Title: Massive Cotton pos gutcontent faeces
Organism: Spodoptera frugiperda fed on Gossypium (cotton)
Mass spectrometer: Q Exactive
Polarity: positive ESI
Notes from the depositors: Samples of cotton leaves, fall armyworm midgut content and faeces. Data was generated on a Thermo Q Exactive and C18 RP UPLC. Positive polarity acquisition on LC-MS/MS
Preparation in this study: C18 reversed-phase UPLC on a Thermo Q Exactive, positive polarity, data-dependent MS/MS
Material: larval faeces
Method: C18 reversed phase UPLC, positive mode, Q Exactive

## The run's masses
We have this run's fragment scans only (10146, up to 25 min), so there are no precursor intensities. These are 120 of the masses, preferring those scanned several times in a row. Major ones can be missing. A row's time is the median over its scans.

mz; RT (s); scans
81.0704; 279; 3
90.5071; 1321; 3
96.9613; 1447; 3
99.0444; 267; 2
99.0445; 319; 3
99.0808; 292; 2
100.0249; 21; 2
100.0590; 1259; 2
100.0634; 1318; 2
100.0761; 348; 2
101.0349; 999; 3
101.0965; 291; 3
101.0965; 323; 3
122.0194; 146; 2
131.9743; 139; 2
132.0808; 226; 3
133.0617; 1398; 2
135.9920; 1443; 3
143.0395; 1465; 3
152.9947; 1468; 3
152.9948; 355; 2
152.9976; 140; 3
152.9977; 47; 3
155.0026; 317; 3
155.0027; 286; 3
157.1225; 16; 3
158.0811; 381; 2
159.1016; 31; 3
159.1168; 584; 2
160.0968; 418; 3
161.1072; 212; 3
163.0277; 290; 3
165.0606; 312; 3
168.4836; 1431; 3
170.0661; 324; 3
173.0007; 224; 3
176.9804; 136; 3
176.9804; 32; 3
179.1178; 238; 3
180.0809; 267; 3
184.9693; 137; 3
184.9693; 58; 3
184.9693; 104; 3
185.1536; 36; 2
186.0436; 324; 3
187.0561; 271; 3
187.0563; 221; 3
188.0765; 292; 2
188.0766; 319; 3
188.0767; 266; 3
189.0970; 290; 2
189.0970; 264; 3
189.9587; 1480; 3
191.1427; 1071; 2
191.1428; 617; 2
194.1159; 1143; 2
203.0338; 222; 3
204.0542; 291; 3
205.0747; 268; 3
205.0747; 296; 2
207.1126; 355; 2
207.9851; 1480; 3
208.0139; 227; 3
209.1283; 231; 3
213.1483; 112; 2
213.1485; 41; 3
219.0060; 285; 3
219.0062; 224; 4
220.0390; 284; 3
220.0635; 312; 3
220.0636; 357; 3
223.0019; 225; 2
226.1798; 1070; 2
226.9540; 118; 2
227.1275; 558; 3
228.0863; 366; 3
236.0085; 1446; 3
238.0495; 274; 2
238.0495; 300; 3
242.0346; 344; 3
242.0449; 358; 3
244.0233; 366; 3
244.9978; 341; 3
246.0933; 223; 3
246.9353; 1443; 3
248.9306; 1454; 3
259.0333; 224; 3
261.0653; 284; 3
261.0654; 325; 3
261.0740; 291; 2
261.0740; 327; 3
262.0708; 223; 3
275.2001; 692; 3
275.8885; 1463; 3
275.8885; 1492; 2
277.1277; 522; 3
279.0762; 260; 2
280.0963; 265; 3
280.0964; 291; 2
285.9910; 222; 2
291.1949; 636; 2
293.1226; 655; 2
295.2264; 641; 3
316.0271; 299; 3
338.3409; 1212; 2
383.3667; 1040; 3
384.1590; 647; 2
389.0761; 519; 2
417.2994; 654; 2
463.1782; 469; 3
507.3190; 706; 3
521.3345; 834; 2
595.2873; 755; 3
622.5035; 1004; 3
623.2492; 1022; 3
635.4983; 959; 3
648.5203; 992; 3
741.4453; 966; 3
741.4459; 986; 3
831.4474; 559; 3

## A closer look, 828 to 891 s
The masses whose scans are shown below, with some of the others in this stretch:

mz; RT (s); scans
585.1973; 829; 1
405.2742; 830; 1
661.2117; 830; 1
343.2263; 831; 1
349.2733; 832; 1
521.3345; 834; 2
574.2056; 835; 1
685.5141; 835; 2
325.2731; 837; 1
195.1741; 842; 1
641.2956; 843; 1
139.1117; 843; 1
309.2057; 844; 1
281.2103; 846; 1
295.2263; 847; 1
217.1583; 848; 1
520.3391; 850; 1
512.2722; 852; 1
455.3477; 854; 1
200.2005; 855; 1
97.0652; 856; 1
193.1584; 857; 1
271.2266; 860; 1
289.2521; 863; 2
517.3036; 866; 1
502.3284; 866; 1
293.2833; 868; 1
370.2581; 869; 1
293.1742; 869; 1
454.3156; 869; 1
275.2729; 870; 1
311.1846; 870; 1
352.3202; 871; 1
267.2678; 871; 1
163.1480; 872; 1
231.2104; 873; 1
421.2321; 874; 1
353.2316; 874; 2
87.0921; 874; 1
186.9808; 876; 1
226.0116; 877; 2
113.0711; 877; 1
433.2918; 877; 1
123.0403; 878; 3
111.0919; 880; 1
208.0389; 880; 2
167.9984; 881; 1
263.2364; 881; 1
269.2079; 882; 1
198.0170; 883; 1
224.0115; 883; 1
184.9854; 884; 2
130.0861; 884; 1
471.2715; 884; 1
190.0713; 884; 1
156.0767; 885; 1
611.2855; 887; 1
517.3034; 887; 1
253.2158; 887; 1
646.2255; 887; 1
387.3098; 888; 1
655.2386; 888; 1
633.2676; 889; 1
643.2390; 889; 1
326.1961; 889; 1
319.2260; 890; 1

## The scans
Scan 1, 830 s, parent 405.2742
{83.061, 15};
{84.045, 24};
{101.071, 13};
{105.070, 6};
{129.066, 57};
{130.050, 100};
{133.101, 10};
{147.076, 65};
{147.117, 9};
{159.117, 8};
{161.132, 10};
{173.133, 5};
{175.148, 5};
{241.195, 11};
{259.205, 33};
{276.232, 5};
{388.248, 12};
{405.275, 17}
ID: Assigned product ions: 259.205 C18H27O+, 147.076 C5H11N2O3+, 130.050 C5H8NO3+, 129.066 C5H9N2O2+, 84.045 C4H6NO+, 83.061 C4H7N2+. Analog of FA 20:4 amide of glutamine; mass difference -28.0313, -C2H4. Formula C23H36N2O4, [M+H]+. Suggests C2H4 fewer (chain two carbons shorter). The scaffold is a hypothesis.

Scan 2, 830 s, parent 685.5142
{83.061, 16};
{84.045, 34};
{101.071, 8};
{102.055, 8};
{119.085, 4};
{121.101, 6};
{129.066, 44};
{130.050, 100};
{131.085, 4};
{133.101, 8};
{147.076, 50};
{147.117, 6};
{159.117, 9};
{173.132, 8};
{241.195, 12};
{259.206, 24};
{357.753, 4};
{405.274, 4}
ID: Assigned product ions: 259.206 C18H27O+, 147.076 C5H11N2O3+, 130.050 C5H8NO3+, 129.066 C5H9N2O2+, 84.045 C4H6NO+, 83.061 C4H7N2+. C41H69N2O6+; most likely C41H68N2O6 as [M+H]+. No structure assigned. (p = 0.87). Class: Carboxylic acids and derivatives.
Candidates for C41H68N2O6 [M+H]+, with the chance of each:
  CCCCCC=CCC=CCCCCCCCC(=O)OC(C)C=CCC=CCC=CCCCCCCCC(=O)NC(CCC(N)=O)C(=O)O (0.43)
  other (0.57)

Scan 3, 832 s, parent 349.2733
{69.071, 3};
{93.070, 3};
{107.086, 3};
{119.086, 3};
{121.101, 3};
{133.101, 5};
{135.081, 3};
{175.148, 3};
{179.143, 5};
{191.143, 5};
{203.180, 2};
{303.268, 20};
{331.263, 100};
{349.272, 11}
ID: Peaks explained: 331.263 C22H35O2+, 303.268 C21H35O+, 179.143 C12H19O+, 133.101 C10H13+. Composition C22H37O3+; not identified further. (p = 1.00)

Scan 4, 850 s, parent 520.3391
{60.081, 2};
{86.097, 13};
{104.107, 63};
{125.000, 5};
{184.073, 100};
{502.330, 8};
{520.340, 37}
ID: Assigned product ions: 502.330 C26H49NO6P+, 184.073 C5H15NO4P+, 104.107 C5H14NO+, 86.097 C5H12N+. lysophosphatidylcholine; LPC 18:2; C26H50NO7P; [M+H]+. The chain is known only by its carbons and double bonds.

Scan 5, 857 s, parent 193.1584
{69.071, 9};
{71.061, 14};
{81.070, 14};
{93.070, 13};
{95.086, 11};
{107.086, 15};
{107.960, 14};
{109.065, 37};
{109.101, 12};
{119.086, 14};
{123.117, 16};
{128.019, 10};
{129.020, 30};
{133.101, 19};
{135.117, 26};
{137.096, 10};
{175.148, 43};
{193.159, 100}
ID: Assigned product ions: 175.148 C13H19+, 135.117 C10H15+, 109.065 C7H9O+. Composition C13H21O+; not identified further. (p = 1.00).
Candidates for C13H20O [M+H]+, with the chance of each:
  Ionone, CC(=O)C=CC1C(C)=CCCC1(C)C (0.39)
  pseudoionone, CC(=O)C=CC=C(C)CCC=C(C)C (0.10)
  7-methyl-4-propan-2-yl-1,3,3a,4,5,7a-hexahydroinden-2-one, CC1=CCC(C(C)C)C2CC(=O)CC12 (0.04)
  other (0.47)

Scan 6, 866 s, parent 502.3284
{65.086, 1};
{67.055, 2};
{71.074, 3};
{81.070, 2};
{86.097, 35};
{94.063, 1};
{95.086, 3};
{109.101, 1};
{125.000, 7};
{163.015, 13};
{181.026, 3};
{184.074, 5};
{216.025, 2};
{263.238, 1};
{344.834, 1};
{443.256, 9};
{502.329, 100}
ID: Fragments: 163.015 C5H8O4P+, 86.097 C5H12N+. C26H49NO6P+; most likely C26H48NO6P as [M+H]+. No structure assigned. (p = 0.72) Class: Glycerophospholipids.

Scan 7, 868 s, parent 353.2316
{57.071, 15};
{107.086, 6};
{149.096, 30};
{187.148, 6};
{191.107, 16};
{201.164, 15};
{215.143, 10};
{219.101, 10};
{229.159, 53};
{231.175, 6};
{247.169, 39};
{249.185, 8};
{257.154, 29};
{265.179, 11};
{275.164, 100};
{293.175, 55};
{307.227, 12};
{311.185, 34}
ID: Assigned product ions: 311.185 C17H27O5+, 293.175 C17H25O4+, 275.164 C17H23O3+, 257.154 C17H21O2+, 247.169 C16H23O2+, 149.096 C10H13O+. Composition C20H33O5+; not identified further. (p = 0.98)

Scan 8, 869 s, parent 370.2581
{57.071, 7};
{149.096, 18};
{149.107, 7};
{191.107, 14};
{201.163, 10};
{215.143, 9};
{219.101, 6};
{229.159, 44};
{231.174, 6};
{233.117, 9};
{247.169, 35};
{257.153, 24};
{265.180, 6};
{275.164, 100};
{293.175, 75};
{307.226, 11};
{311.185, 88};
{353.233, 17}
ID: Fragment formulas: 311.185 C17H27O5+, 275.164 C17H23O3+. C20H36NO5+; most likely C20H32O5 as [M+NH4]+. No structure assigned. (p = 0.93)

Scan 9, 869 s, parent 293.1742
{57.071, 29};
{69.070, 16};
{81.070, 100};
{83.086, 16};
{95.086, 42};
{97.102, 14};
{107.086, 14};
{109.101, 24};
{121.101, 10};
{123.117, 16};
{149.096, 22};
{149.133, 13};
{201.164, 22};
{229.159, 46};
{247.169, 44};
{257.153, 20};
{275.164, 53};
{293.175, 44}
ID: Assigned ions: 275.164 C17H23O3+, 247.169 C16H23O2+, 229.159 C16H21O+, 95.086 C7H11+, 81.070 C6H9+, 57.071 C4H9+. Composition C17H25O4+; not identified further. (p = 0.98)

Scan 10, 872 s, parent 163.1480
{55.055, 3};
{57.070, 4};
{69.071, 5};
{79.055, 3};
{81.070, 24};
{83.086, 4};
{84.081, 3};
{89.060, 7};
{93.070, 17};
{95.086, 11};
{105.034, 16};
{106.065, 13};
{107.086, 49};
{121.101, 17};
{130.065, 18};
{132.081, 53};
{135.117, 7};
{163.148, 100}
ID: Fragment formulas: 121.101 C9H13+, 107.086 C8H11+, 81.070 C6H9+. Composition C12H19+; not identified further. (p = 0.99)

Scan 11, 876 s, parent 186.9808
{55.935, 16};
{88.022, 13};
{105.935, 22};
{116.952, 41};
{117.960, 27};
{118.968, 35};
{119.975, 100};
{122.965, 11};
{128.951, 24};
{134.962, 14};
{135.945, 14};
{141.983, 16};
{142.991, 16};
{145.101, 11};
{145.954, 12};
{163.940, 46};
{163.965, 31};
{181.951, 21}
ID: Likely inorganic or metal-containing ion. (p = 0.80)

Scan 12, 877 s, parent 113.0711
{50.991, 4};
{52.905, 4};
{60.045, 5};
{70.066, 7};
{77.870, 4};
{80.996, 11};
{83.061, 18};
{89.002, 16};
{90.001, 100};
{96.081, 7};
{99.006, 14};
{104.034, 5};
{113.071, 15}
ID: Ion formula probably C5H9N2O+. This spectrum alone may not be enough to confirm it. Much of the strong signal is not assigned to this ion.

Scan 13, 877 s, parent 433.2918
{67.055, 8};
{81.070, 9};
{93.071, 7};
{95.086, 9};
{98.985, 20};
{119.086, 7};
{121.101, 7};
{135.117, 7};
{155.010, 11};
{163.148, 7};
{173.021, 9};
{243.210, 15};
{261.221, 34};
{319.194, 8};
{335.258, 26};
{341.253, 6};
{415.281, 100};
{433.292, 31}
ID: Ion formula probably C24H42NaO5+. Another ion of the same compound would help confirm this. (p = 0.58)

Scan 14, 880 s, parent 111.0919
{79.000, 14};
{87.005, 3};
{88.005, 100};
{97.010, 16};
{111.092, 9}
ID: Ion formula probably C6H11N2+. This spectrum alone may not be enough to confirm it. Much of the strong signal is not assigned to this ion.

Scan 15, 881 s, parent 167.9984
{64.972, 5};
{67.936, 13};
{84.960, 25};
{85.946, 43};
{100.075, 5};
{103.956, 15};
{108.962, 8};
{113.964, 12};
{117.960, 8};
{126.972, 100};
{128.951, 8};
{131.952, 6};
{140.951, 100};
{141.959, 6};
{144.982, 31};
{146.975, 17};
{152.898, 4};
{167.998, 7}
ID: Likely inorganic or metal-containing ion. (p = 0.80)

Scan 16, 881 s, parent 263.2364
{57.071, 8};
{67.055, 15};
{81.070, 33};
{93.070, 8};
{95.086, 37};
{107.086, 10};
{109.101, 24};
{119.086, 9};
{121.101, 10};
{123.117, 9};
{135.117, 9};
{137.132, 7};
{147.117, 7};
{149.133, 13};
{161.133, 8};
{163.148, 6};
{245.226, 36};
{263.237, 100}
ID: Assigned product ions: 245.226 C18H29+, 95.086 C7H11+, 81.070 C6H9+. Composition C18H31O+; not identified further. (p = 1.00) Class: Fatty Acyls.

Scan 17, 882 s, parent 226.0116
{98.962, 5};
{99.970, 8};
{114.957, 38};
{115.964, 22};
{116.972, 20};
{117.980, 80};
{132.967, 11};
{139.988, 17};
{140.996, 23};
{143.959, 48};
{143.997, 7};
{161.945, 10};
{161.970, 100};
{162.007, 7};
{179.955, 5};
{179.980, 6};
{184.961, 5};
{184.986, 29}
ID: Likely inorganic or metal-containing ion. (p = 0.80)

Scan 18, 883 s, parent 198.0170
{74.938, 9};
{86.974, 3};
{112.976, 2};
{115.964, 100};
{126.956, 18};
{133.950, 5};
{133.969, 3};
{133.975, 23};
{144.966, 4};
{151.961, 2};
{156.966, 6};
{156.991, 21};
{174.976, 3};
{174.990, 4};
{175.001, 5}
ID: Likely inorganic or metal-containing ion. (p = 0.80)

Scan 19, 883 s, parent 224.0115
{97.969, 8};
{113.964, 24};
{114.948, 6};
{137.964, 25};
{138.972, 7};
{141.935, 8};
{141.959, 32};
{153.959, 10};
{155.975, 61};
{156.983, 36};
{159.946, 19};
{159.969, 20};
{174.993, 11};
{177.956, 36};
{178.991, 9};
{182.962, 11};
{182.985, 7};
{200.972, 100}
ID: Likely inorganic or metal-containing ion. (p = 0.80)

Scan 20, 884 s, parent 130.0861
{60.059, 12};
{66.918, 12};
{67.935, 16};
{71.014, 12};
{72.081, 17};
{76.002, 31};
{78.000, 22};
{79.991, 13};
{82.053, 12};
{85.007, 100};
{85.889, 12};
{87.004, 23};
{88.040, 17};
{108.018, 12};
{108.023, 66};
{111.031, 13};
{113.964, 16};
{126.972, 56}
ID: Assigned product ions: 88.040 C3H6NO2+, 72.081 C4H10N+, 71.014 C3H3O2+. Composition C6H12NO2+; not identified further. Much of the strong signal is not assigned to this ion.

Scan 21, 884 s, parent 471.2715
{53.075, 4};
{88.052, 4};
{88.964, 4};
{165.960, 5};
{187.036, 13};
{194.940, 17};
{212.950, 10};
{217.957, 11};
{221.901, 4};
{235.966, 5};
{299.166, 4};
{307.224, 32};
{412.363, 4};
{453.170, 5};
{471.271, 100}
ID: Assigned product ions: 307.224 C17H32NaO3+, 299.166 C19H23O3+, 187.036 C9H8NaO3+. Ion formula probably C26H40NaO6+.

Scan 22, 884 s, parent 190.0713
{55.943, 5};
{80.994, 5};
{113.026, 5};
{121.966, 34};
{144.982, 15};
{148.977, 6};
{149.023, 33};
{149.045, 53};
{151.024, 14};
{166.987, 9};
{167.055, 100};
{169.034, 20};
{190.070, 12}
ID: Likely siloxane background ion. (p = 0.95)

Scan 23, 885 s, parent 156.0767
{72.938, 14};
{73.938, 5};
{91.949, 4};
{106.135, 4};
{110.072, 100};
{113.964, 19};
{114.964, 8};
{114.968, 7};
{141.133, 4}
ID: Likely histidine, NC(Cc1c[nH]cn1)C(=O)O (C6H9N3O2, [M+H]+). (p = 0.87). Class: Carboxylic acids and derivatives.
Candidates for C6H9N3O2 [M+H]+, with the chance of each:
  histidine, NC(Cc1c[nH]cn1)C(=O)O (0.87)
  other (0.13)

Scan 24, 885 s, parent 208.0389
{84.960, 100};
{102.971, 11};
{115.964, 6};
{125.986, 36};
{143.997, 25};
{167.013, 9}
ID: Probably not a sample metabolite as such: calcium adduct ion, CaC7H10N3O2+. (p = 0.80)

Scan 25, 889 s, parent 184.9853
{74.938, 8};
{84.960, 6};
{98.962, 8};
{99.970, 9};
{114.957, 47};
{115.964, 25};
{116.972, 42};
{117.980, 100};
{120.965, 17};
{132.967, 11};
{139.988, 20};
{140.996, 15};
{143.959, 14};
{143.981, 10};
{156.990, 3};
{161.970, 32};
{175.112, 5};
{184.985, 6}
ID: Likely inorganic or metal-containing ion. (p = 0.80)

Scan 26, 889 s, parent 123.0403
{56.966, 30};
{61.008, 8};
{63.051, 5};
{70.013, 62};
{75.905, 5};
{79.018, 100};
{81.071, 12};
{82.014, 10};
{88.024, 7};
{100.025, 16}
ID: Probably not a sample metabolite as such: magnesium adduct ion, MgC4H7N2O+. (p = 0.75)

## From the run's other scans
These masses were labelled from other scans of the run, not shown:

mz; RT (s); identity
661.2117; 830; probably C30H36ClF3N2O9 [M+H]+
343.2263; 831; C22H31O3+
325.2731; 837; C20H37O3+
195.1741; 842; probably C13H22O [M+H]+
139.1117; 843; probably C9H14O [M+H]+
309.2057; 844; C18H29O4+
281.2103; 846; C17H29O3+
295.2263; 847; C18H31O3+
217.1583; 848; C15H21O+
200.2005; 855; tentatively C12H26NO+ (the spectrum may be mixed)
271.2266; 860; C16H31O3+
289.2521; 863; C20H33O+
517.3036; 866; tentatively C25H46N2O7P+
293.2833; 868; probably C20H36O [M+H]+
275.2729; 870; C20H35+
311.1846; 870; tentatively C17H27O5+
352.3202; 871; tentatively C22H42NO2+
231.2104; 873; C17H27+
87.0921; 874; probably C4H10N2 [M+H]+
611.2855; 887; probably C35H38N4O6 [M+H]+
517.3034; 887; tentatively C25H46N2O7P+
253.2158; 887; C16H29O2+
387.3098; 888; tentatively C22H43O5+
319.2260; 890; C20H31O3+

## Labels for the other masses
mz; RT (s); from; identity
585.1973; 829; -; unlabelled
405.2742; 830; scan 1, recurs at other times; probably C23H36N2O4 [M+H]+ (perhaps background, or a peak's tail)
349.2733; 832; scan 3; C22H37O3+
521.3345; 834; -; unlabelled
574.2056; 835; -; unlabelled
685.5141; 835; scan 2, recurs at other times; probably C41H68N2O6 [M+H]+ (perhaps background, or a peak's tail)
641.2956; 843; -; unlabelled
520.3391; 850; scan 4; LPC 18:2, C26H50NO7P [M+H]+
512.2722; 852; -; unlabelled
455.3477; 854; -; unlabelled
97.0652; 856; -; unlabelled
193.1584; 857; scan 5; C13H21O+
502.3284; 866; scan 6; probably C26H48NO6P [M+H]+
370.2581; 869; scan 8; probably C20H32O5 [M+NH4]+
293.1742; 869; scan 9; C17H25O4+
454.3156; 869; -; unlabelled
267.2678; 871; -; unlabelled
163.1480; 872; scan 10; C12H19+
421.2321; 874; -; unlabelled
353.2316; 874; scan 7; C20H33O5+
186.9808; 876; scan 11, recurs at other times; probably an inorganic or metal-containing ion (perhaps background, or a peak's tail)
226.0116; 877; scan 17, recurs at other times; probably an inorganic or metal-containing ion (perhaps background, or a peak's tail)
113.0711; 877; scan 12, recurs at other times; tentatively C5H9N2O+ (the spectrum may be mixed) (perhaps background, or a peak's tail)
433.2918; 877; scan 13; tentatively C24H42NaO5+
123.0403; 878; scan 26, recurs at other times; probably a magnesium adduct ion (perhaps background, or a peak's tail)
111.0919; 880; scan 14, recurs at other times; tentatively C6H11N2+ (the spectrum may be mixed) (perhaps background, or a peak's tail)
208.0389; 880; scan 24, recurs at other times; probably a calcium adduct ion (perhaps background, or a peak's tail)
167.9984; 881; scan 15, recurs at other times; probably an inorganic or metal-containing ion (perhaps background, or a peak's tail)
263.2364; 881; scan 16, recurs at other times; C18H31O+ (perhaps background, or a peak's tail)
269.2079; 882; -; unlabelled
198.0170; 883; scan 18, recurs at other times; probably an inorganic or metal-containing ion (perhaps background, or a peak's tail)
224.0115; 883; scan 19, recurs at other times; probably an inorganic or metal-containing ion (perhaps background, or a peak's tail)
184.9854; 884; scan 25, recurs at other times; probably an inorganic or metal-containing ion (perhaps background, or a peak's tail)
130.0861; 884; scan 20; probably C6H12NO2+ (the spectrum may be mixed)
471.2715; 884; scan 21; tentatively C26H40NaO6+
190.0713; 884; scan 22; probably a siloxane background ion
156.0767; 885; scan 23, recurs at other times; likely histidine, C6H9N3O2 [M+H]+ (perhaps background, or a peak's tail)
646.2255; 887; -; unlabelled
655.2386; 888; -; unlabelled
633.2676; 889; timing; probably [M+Na]+ of the molecule that gives 611.2855 (C35H38N4O6)
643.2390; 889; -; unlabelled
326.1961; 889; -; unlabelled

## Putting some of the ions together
- At 887 s, 2 masses probably come from one molecule, C35H38N4O6: 611.2855 [M+H]+ and 633.2676 [M+Na]+.